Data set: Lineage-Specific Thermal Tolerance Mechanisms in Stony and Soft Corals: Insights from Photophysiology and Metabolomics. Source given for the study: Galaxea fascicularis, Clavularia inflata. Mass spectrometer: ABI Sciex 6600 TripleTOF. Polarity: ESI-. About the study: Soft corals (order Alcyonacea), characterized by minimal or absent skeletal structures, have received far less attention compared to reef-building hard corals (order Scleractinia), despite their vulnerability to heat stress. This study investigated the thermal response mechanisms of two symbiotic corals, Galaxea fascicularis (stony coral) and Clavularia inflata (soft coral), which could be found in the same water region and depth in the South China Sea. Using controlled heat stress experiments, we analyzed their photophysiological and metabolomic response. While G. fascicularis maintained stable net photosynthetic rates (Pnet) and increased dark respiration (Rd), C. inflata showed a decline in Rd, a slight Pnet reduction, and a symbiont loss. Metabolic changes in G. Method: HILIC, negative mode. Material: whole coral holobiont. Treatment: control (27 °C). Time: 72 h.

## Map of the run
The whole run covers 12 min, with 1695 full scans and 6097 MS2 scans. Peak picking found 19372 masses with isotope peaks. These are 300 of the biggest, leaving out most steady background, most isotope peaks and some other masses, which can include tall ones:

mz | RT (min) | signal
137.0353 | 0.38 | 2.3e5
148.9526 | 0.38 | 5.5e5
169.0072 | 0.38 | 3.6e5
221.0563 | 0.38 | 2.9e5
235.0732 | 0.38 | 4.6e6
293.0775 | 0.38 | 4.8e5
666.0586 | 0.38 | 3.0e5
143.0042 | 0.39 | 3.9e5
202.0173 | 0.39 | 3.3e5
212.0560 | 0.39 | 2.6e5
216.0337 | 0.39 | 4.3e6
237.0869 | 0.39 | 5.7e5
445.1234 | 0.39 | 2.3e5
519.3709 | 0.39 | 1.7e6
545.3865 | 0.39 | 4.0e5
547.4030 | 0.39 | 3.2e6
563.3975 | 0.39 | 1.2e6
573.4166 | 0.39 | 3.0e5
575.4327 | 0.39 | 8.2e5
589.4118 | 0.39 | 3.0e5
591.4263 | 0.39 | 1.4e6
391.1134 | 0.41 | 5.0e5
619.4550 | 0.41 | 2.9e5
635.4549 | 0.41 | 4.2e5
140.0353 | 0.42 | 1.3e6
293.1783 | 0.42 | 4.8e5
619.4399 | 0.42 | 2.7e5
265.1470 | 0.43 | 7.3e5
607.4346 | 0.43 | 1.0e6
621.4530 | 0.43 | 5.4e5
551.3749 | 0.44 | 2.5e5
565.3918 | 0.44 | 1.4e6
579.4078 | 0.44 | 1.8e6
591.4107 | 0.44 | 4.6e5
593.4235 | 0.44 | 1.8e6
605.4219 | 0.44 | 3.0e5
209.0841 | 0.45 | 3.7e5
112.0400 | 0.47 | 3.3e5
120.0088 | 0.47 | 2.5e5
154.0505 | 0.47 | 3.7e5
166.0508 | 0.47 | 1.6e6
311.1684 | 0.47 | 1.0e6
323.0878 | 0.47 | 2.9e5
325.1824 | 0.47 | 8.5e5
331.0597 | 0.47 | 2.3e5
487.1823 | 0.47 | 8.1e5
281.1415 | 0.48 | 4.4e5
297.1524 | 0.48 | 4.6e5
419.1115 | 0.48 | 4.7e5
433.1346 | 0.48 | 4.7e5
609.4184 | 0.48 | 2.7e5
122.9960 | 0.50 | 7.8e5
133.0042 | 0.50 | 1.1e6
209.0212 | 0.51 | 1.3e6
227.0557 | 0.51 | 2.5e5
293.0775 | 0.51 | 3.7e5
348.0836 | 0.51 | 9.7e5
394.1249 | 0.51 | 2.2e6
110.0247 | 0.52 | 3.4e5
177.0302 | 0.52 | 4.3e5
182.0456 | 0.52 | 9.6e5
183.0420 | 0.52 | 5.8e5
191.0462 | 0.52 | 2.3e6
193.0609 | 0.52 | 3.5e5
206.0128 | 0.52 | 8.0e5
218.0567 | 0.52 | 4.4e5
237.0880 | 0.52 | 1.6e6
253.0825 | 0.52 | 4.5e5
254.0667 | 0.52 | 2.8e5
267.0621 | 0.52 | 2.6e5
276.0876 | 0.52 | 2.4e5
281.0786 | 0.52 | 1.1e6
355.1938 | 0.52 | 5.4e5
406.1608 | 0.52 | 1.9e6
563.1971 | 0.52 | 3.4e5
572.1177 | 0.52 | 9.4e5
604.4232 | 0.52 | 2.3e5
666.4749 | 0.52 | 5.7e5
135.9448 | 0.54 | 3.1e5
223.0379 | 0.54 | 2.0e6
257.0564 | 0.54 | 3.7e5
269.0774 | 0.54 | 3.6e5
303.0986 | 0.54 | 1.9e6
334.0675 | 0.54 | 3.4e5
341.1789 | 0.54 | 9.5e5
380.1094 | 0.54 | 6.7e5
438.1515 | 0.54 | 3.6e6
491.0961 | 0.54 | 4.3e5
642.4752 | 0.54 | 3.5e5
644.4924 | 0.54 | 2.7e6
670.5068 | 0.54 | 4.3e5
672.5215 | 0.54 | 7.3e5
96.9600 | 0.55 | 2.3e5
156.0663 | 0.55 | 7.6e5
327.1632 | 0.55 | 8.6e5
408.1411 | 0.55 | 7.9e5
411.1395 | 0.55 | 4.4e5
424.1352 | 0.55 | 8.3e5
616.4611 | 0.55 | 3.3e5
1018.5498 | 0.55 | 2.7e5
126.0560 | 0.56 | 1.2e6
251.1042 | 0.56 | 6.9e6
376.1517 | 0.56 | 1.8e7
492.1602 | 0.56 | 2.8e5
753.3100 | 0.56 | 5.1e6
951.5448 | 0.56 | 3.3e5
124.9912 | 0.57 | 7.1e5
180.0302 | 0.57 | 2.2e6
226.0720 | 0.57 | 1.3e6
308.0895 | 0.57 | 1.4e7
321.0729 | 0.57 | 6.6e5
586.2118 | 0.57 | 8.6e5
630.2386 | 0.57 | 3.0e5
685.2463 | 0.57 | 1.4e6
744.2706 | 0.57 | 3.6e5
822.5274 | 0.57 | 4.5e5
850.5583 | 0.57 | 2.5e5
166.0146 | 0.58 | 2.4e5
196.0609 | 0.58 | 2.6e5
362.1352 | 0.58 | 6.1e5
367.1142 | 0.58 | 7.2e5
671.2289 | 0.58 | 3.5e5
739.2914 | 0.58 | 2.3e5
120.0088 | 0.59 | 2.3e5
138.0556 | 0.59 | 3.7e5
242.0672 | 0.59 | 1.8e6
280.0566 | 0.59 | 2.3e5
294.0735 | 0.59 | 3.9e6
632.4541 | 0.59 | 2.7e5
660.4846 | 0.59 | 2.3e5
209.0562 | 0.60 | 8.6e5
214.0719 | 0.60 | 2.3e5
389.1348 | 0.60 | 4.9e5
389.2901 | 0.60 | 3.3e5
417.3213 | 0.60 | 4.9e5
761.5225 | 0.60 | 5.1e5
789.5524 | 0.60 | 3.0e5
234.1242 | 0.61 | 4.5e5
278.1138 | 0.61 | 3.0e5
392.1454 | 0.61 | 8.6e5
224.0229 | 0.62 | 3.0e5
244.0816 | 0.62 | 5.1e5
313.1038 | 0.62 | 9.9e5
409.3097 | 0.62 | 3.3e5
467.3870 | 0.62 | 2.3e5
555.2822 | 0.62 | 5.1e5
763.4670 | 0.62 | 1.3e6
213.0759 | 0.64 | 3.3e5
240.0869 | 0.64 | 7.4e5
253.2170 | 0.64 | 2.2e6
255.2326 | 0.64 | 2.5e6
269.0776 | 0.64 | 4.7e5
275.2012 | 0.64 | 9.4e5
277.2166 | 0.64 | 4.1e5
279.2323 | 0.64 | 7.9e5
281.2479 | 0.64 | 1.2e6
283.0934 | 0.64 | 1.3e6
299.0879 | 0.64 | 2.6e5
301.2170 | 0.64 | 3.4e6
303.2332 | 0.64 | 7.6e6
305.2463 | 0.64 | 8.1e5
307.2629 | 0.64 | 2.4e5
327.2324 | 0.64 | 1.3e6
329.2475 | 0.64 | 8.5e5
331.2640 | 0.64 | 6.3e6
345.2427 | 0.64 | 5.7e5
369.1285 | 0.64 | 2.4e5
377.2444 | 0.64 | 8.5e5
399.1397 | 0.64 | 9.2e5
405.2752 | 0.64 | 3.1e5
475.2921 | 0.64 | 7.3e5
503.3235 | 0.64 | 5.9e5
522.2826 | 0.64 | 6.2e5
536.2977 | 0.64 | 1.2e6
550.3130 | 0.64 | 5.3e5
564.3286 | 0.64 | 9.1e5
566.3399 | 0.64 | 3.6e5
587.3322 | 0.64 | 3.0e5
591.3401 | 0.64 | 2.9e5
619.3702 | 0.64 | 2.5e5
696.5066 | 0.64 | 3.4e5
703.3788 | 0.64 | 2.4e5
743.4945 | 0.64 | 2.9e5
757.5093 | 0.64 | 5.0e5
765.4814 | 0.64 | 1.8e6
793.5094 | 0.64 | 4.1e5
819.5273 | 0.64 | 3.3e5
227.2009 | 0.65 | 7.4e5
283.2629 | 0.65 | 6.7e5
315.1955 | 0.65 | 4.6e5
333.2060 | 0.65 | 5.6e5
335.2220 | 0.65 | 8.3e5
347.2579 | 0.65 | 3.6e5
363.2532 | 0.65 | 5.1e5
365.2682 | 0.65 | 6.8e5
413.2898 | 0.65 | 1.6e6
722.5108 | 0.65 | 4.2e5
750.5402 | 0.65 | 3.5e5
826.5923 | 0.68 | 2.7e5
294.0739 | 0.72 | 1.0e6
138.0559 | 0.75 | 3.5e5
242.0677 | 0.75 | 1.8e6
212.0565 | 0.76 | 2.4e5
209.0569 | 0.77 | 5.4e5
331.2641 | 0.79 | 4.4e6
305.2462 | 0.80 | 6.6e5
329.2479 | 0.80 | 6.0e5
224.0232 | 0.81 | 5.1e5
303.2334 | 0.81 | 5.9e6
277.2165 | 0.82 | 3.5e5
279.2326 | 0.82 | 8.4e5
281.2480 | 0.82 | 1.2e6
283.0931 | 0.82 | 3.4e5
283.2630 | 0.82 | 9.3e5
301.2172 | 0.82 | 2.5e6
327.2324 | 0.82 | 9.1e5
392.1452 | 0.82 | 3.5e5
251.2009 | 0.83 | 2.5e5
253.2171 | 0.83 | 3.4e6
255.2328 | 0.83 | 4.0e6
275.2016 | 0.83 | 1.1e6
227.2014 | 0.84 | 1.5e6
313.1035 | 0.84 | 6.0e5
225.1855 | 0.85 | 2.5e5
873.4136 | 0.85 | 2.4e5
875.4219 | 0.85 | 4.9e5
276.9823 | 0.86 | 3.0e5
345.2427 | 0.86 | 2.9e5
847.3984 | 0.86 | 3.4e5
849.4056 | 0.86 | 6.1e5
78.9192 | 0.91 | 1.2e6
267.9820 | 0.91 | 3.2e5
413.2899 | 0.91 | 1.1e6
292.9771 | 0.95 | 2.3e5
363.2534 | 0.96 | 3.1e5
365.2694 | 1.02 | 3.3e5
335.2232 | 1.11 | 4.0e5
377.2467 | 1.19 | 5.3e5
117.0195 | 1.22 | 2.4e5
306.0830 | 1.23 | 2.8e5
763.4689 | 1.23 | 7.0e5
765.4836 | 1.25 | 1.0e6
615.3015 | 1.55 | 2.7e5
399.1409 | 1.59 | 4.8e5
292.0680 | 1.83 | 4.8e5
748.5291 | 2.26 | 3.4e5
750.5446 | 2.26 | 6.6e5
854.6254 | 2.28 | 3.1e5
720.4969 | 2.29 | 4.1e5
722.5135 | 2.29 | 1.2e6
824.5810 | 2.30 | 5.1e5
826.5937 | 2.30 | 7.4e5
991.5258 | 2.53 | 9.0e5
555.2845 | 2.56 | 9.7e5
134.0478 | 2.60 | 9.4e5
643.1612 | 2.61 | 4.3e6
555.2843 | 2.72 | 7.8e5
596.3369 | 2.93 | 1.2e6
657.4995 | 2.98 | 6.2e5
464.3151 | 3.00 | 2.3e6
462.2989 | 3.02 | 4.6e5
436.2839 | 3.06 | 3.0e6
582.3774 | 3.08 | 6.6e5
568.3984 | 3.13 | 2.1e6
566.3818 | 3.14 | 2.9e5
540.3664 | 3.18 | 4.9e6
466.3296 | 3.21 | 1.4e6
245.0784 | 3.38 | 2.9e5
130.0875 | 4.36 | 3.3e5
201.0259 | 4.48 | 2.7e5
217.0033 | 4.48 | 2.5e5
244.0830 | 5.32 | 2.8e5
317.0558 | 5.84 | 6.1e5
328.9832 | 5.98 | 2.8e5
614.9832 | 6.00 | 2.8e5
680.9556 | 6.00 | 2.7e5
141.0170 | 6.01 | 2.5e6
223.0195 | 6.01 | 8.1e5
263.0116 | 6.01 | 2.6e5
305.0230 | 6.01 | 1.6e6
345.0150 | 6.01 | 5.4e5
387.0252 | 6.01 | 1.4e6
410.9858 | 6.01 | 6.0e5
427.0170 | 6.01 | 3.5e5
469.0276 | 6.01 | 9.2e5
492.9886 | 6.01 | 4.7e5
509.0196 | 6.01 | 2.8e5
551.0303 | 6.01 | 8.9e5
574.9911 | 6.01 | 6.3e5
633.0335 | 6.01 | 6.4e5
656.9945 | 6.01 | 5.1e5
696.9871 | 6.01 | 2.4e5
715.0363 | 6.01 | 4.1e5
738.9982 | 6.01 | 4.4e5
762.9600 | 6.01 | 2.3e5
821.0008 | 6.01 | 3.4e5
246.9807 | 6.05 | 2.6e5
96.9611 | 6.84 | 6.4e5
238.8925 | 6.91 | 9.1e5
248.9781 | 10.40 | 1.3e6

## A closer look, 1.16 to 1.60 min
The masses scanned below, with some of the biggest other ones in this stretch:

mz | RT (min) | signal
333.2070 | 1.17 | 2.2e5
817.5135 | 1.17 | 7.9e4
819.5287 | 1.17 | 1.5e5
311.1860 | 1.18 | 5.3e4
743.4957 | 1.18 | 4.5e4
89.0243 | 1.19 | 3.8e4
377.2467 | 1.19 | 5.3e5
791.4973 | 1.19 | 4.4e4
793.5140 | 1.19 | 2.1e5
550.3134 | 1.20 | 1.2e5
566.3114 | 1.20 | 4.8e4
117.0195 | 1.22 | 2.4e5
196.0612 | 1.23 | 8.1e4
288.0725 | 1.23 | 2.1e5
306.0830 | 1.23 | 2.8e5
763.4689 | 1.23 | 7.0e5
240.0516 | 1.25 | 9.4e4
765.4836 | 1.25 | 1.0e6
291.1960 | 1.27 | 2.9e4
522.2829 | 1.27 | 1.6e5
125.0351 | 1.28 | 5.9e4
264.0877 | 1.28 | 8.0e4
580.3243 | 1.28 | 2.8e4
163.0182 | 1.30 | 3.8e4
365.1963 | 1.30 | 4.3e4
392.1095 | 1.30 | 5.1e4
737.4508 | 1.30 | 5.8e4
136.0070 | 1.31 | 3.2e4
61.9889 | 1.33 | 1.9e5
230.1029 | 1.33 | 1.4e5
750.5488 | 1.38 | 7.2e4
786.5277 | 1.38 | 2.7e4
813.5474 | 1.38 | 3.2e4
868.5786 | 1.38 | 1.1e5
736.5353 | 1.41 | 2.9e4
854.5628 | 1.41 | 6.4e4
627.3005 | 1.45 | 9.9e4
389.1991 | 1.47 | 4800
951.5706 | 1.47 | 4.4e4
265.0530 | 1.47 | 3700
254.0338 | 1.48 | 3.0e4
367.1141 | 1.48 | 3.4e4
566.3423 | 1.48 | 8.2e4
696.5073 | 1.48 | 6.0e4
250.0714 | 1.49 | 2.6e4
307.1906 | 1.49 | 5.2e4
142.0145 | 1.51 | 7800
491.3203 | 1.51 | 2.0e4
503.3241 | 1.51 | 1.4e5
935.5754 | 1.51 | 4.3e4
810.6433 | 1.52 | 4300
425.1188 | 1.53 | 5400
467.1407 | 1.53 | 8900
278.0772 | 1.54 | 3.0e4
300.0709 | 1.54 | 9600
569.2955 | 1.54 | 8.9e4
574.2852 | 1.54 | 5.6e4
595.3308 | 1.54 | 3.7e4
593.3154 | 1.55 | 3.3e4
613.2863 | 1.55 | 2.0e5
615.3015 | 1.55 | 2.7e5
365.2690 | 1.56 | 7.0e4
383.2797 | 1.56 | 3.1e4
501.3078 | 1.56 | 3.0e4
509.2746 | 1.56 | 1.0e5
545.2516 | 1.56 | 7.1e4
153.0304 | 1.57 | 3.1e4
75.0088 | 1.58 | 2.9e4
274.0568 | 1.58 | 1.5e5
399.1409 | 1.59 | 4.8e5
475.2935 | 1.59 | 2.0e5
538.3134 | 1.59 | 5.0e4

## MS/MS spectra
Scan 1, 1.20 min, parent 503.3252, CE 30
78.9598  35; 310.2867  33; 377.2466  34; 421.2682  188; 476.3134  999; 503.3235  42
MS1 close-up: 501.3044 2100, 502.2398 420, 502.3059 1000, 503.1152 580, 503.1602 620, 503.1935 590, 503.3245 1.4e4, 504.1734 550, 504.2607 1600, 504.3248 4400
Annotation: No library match. Formula candidates: C25H48N2O6P- 0.10. Neutral losses: HCN to 476.3134.

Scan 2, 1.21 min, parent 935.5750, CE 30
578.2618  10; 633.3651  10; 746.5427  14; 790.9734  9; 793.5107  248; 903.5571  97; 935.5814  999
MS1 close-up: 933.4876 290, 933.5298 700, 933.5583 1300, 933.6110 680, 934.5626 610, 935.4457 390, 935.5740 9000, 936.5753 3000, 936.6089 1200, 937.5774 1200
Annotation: Ion formula C48H89O13P2-; adduct and structure open. A better scan would help confirm this.

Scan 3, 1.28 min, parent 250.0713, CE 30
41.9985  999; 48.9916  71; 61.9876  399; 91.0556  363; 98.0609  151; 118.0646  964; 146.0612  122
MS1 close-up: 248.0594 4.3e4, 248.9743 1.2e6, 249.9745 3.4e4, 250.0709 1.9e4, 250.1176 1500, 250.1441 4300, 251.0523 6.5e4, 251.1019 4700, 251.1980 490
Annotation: Best ion formula, uncertain: C12H12NO5-. (p = 0.52) The spectrum may be mixed.
Peak assignments: 41.9985 = CNO-; 91.0556 = C7H7-; 98.0609 = C5H8NO-; 118.0646 = C8H8N-; 146.0612 = C9H8NO-

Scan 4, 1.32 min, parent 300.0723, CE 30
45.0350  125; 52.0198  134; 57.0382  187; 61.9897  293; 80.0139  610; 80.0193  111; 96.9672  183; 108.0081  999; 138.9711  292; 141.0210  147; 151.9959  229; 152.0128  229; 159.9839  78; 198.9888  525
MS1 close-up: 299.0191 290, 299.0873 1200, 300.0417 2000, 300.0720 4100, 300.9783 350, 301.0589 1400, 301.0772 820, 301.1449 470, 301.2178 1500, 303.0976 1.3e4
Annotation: Best ion formula, uncertain: C12H14NO8-. This ion alone may not settle the call. (p = 0.75).
Peak assignments: 45.0350 = C2H5O-; 52.0198 = C3H2N-; 80.0139 = C4H2NO-; 141.0210 = C6H5O4-

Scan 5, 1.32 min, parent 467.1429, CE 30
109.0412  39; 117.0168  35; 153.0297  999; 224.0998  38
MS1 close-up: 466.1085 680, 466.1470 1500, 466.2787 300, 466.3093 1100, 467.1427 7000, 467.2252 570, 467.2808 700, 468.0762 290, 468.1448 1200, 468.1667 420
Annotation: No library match. Formula candidates: C20H27N4O5S2- 0.11.

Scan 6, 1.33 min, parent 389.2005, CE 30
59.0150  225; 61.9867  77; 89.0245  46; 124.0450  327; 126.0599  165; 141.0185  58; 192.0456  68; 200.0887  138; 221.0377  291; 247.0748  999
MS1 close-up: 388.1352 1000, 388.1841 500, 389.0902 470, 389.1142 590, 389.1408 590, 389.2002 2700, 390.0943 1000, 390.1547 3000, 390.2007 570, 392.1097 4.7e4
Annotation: Best ion formula, uncertain: C22H29O6-. A better scan would help confirm this. Some main peaks are unassigned, so the spectrum may be mixed.

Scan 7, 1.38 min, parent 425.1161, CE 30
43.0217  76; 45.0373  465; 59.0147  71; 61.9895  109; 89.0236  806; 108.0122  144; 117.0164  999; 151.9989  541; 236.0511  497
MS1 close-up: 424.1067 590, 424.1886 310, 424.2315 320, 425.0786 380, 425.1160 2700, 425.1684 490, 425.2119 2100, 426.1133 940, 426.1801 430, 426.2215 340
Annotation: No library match. No confident formula. Low-mass fragments fit 89.0236 C3H5O3-, 59.0147 C2H3O2-. The spectrum may be mixed.

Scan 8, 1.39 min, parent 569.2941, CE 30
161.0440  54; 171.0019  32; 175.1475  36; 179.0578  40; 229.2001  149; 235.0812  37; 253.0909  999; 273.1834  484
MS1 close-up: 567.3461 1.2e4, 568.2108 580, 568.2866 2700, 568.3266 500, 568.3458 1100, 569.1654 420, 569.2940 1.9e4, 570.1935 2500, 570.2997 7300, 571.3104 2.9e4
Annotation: Tentatively the lipid MGMG 18:5 (C27H42O9, [M+CH3COO]-). (p = 0.57).
Peak assignments: 161.0440 = C6H9O5-; 179.0578 = C6H11O6-; 253.0909 = C9H17O8-; 273.1834 = C18H25O2-

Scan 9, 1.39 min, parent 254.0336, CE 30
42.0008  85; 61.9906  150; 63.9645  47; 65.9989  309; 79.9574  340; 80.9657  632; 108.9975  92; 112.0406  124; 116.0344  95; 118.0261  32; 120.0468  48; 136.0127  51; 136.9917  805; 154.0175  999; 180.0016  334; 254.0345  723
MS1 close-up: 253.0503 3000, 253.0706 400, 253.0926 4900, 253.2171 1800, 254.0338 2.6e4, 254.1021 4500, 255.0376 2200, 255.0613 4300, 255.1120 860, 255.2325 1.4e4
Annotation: Best ion formula, uncertain: C7H12NO7S-. (p = 0.84). Class: Carboxylic acids and derivatives.
Peak assignments: 65.9989 = C3NO-; 80.9657 = HO3S-; 108.9975 = C2H5O3S-; 112.0406 = C5H6NO2-; 116.0344 = C4H6NO3-; 120.0468 = C7H6NO-; 136.9917 = C3H5O4S-; 154.0175 = C3H8NO4S-; 254.0345 = C7H12NO7S- (precursor)

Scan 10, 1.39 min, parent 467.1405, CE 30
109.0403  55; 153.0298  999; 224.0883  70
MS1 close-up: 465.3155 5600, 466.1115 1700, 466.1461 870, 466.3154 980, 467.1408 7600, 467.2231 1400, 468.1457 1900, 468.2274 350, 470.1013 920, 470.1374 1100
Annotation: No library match. Formula candidates: C19H23N4O10- 0.38.

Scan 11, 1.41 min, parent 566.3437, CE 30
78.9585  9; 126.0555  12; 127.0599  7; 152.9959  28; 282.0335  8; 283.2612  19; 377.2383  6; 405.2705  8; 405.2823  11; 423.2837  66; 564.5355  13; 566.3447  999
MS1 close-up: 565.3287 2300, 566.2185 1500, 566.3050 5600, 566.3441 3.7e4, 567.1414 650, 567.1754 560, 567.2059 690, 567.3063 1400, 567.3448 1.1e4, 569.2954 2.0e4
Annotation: Best ion formula, uncertain: C27H53NO9P-. This spectrum alone may not be enough to confirm it.

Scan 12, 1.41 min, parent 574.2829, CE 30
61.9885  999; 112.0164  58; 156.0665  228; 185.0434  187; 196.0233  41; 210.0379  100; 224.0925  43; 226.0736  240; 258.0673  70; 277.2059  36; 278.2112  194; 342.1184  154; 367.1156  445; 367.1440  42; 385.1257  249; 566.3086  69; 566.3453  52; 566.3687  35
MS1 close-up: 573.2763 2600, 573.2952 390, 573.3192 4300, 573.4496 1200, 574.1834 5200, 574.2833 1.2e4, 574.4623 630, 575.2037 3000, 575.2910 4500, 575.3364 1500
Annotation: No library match. Formula candidates: C27H44NO12- 0.30.

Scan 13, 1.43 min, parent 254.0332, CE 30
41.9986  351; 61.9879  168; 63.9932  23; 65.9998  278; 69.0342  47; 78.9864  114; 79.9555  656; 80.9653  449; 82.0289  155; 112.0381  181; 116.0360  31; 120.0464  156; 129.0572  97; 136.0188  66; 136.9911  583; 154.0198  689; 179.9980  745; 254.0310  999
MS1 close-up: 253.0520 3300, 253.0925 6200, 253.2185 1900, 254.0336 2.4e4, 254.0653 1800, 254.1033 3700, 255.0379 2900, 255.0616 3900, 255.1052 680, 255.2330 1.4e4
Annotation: Best ion formula, uncertain: C7H12NO7S-. (p = 0.84). Class: Carboxylic acids and derivatives.
Peak assignments: 41.9986 = CNO-; 65.9998 = C3NO-; 69.0342 = C4H5O-; 78.9864 = CH3O2S-; 80.9653 = HO3S-; 82.0289 = C4H4NO-; 116.0360 = C4H6NO3-; 120.0464 = C7H6NO-; 129.0572 = C6H9O3-; 136.9911 = C3H5O4S-; 179.9980 = C4H6NO5S-; 254.0310 = C7H12NO7S- (precursor)

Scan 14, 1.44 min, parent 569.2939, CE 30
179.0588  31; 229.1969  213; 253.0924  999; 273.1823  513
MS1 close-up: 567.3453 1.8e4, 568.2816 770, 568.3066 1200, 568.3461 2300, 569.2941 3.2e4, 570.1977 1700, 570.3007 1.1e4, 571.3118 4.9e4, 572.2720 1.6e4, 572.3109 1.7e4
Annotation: Tentatively the lipid MGMG 18:5 (C27H42O9, [M+CH3COO]-). (p = 0.57).
Peak assignments: 229.1969 = C17H25-; 253.0924 = C9H17O8-

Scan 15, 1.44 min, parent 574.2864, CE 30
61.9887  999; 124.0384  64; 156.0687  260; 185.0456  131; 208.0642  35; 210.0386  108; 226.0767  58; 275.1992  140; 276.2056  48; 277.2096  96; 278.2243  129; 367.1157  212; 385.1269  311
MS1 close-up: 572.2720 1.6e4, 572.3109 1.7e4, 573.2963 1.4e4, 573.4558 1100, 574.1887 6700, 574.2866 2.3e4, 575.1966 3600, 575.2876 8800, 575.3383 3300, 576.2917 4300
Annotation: Best ion formula, uncertain: C25H50ClNO9P-. This ion alone may not settle the call. (p = 0.53).
Peak assignments: 185.0456 = C8H9O5-; 275.1992 = C18H27O2-

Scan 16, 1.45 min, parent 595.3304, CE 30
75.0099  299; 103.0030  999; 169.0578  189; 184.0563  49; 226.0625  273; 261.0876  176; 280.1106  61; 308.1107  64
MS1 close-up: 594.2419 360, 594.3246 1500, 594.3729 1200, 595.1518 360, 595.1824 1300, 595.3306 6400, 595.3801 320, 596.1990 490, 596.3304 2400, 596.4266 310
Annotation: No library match. No confident formula. Low-mass fragments fit 103.0030 C3H3O4-, 75.0099 C2H3O3-.

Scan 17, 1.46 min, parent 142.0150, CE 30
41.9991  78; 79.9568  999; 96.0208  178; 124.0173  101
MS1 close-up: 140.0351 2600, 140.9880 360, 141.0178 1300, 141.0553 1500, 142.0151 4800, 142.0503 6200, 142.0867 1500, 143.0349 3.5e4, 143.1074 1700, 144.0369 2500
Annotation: Best ion formula, uncertain: C5H4NO4-. Some main peaks are unassigned, so the spectrum may be mixed. The spectrum may be mixed.

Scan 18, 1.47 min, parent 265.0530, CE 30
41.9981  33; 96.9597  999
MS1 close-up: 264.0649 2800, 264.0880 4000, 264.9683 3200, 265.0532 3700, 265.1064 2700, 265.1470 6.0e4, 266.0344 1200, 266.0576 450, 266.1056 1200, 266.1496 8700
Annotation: Best ion formula, uncertain: C13H13O4S-. A better scan would help confirm this. (p = 0.81) The spectrum may be mixed.
Peak assignments: 96.9597 = HO4S-

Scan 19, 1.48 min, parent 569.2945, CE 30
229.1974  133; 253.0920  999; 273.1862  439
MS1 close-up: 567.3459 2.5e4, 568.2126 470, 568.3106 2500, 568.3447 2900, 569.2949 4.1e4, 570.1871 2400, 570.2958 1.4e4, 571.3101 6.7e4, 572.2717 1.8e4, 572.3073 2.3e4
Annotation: Tentatively the lipid MGMG 18:5 (C27H42O9, [M+CH3COO]-). (p = 0.57).
Peak assignments: 229.1974 = C17H25-; 253.0920 = C9H17O8-; 273.1862 = C18H25O2-

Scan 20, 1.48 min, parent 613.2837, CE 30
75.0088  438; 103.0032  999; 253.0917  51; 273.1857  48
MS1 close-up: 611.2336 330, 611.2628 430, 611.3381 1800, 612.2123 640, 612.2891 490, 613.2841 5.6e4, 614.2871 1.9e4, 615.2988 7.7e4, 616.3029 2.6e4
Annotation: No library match. Formula candidates: C30H45O13- 0.73. The first would be C30H46O13 as [M-H]-. Assuming C30H45O13-: fragments: 273.1857 C18H25O2-, 253.0917 C9H17O8-, 103.0032 C3H3O4-, 75.0088 C2H3O3-.

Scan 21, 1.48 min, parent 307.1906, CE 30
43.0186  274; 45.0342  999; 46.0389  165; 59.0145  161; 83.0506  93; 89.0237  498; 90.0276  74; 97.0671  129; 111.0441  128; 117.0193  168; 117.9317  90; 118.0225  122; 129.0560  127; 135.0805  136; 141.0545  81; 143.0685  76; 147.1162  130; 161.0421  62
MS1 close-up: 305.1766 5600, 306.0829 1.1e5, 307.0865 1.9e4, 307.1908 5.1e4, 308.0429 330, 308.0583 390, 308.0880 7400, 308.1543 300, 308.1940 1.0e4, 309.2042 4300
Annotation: Best ion formula, uncertain: C18H27O4-. (p = 0.53).
Peak assignments: 43.0186 = C2H3O-; 45.0342 = C2H5O-; 59.0145 = C2H3O2-; 83.0506 = C5H7O-; 89.0237 = C3H5O3-; 97.0671 = C6H9O-; 111.0441 = C6H7O2-; 117.0193 = C4H5O4-; 129.0560 = C6H9O3-; 135.0805 = C9H11O-; 141.0545 = C7H9O3-; 147.1162 = C11H15-

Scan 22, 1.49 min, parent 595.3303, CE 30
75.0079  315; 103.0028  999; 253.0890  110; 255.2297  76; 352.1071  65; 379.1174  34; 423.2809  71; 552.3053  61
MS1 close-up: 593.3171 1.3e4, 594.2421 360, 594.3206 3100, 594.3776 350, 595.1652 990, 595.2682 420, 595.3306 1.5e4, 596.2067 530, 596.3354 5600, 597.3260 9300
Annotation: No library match. No confident formula. Low-mass fragments fit 103.0028 C3H3O4-, 75.0079 C2H3O3-.

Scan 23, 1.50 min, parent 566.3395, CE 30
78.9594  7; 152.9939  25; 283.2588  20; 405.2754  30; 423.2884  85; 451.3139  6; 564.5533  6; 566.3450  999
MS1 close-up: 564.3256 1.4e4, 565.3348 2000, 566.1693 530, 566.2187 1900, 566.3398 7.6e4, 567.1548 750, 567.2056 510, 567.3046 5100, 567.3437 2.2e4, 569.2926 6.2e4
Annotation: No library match. Formula candidates: C27H53NO9P- 0.28.

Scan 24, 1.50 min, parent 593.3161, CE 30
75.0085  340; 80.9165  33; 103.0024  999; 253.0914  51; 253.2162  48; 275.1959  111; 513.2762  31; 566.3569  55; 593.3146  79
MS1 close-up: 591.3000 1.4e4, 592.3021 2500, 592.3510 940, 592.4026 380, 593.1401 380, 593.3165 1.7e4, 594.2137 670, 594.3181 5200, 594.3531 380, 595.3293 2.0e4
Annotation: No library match. No confident formula. Low-mass fragments fit 103.0024 C3H3O4-, 75.0085 C2H3O3-.

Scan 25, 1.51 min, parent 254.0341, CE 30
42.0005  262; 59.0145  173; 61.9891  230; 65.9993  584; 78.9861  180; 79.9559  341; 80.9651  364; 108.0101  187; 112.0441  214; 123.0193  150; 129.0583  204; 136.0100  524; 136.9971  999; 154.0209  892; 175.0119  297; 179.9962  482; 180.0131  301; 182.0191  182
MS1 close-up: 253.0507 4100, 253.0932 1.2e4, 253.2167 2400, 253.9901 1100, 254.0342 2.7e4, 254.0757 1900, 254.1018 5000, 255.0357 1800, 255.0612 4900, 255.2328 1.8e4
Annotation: Best ion formula, uncertain: C7H12NO7S-. A better scan would help confirm this. (p = 0.83).
Peak assignments: 59.0145 = C2H3O2-; 65.9993 = C3NO-; 78.9861 = CH3O2S-; 80.9651 = HO3S-; 179.9962 = C4H6NO5S-; 180.0131 = C4H6NO7-

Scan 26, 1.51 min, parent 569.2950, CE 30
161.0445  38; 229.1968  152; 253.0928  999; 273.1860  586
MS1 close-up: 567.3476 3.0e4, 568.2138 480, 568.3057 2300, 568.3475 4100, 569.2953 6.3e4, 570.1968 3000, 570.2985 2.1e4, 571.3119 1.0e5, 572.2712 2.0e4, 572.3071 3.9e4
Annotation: Tentatively the lipid MGMG 18:5 (C27H42O9, [M+CH3COO]-). (p = 0.57).
Peak assignments: 229.1968 = C17H25-; 253.0928 = C9H17O8-; 273.1860 = C18H25O2-

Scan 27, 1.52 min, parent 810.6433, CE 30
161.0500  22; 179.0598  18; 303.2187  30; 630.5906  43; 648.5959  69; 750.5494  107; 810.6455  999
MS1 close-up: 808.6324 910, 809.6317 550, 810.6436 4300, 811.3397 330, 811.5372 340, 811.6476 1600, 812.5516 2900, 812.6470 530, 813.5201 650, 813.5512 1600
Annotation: Ion formula C47H88NO9-; adduct and structure open. (p = 0.91).
Peak assignments: 303.2187 = C16H31O5-; 630.5906 = C45H76N-; 648.5959 = C41H78NO4-; 810.6455 = C47H88NO9- (precursor)

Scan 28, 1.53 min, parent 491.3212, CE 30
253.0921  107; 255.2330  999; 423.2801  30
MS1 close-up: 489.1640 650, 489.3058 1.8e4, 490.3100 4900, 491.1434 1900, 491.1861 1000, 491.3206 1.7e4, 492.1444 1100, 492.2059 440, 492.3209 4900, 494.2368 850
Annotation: Best ion formula, uncertain: C25H47O9-. (p = 0.57).
Peak assignments: 253.0921 = C9H17O8-; 255.2330 = C16H31O2-

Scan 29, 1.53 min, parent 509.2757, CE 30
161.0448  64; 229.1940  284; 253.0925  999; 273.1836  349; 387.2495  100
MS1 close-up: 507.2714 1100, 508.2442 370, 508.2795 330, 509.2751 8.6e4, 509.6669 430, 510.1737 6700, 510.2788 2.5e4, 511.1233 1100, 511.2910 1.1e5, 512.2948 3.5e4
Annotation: Elutes with scan 8, and the two masses fit one molecule, C27H42O9, as [M+CH3COO]- there and [M-H]- here. Likely the lipid MGMG 18:5 (C27H42O9, [M-H]-). (p = 0.80).
Peak assignments: 161.0448 = C6H9O5-; 229.1940 = C17H25-; 253.0925 = C9H17O8-; 273.1836 = C18H25O2-; 387.2495 = C24H35O4-

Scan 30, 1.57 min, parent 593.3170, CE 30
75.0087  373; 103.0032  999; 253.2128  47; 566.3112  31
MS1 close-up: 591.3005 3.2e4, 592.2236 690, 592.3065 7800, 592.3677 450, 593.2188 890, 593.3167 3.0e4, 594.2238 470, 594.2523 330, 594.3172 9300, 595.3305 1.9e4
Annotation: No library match. No confident formula. Low-mass fragments fit 103.0032 C3H3O4-, 75.0087 C2H3O3-.

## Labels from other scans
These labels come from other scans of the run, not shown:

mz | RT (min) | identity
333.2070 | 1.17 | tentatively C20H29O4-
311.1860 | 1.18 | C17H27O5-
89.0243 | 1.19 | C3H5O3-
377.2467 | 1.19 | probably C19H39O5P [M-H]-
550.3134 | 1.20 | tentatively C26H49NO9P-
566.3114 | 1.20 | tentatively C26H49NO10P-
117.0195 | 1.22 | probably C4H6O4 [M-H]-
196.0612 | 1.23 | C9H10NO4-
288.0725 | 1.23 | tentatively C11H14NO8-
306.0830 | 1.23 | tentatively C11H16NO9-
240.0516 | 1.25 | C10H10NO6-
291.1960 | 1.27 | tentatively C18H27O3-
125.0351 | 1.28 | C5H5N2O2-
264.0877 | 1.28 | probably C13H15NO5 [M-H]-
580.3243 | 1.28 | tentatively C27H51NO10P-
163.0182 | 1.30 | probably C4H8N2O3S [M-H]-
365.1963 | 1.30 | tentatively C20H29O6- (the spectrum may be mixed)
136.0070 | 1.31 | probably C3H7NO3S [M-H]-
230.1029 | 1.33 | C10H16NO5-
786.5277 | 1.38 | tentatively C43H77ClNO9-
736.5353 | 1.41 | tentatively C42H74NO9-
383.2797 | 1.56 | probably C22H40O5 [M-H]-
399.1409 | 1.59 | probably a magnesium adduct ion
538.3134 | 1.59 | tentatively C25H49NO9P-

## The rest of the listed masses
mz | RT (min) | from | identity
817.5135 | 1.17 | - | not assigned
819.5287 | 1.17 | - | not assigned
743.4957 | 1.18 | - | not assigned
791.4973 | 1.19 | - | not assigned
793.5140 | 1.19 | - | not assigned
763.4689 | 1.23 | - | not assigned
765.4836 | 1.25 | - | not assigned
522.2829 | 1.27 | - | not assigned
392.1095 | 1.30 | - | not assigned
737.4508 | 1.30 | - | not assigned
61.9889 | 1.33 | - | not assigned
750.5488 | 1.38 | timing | probably [M-H]- of the molecule that gives 786.5277 (tentatively C43H77NO9)
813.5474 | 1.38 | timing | probably [M+NO3]- of the molecule that gives 786.5277 (tentatively C43H77NO9)
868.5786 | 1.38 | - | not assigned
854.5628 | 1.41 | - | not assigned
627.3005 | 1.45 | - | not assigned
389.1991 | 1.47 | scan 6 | tentatively C22H29O6- (the spectrum may be mixed)
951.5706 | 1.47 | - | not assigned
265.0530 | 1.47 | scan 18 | tentatively C13H13O4S- (the spectrum may be mixed)
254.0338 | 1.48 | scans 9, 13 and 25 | tentatively C7H12NO7S-
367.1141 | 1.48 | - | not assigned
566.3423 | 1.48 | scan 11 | tentatively C27H53NO9P-
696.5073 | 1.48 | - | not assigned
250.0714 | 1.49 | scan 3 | tentatively C12H12NO5- (the spectrum may be mixed)
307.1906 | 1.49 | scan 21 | tentatively C18H27O4-
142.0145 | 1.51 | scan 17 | tentatively C5H4NO4- (the spectrum may be mixed)
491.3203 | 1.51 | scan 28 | tentatively C25H47O9-
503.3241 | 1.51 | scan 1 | not assigned
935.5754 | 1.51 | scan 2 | probably C48H89O13P2-
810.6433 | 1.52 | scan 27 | C47H88NO9-
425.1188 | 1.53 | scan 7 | not assigned
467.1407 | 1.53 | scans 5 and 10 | not assigned
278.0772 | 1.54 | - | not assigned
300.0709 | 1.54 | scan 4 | tentatively C12H14NO8-
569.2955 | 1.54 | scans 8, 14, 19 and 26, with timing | probably [M+CH3COO]- of the molecule that gives 509.2746 (likely MGMG 18:5)
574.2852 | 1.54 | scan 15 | tentatively C25H50ClNO9P-
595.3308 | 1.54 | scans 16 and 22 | not assigned
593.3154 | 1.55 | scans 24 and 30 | not assigned
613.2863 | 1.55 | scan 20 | not assigned
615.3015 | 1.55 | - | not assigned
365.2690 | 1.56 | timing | probably [M-H-H2O]- of the molecule that gives 383.2797 (C22H40O5)
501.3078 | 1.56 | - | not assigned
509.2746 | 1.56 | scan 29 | likely MGMG 18:5, C27H42O9 [M-H]-
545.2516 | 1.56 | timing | probably [M+Cl]- of the molecule that gives 509.2746 (likely MGMG 18:5)
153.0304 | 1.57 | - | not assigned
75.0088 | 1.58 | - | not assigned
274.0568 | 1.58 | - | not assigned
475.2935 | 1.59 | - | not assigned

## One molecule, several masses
- At 1.38 min, 3 masses probably come from one molecule, C43H77NO9: 786.5277 [M+Cl]-, 750.5488 [M-H]- and 813.5474 [M+NO3]-.
- At 1.56 min, 3 masses probably come from one molecule, likely MGMG 18:5 (C27H42O9): 509.2746 [M-H]-, 569.2955 [M+CH3COO]- and 545.2516 [M+Cl]-.
- At 1.56 min, 2 masses probably come from one molecule, C22H40O5: 383.2797 [M-H]- and 365.2690 [M-H-H2O]-.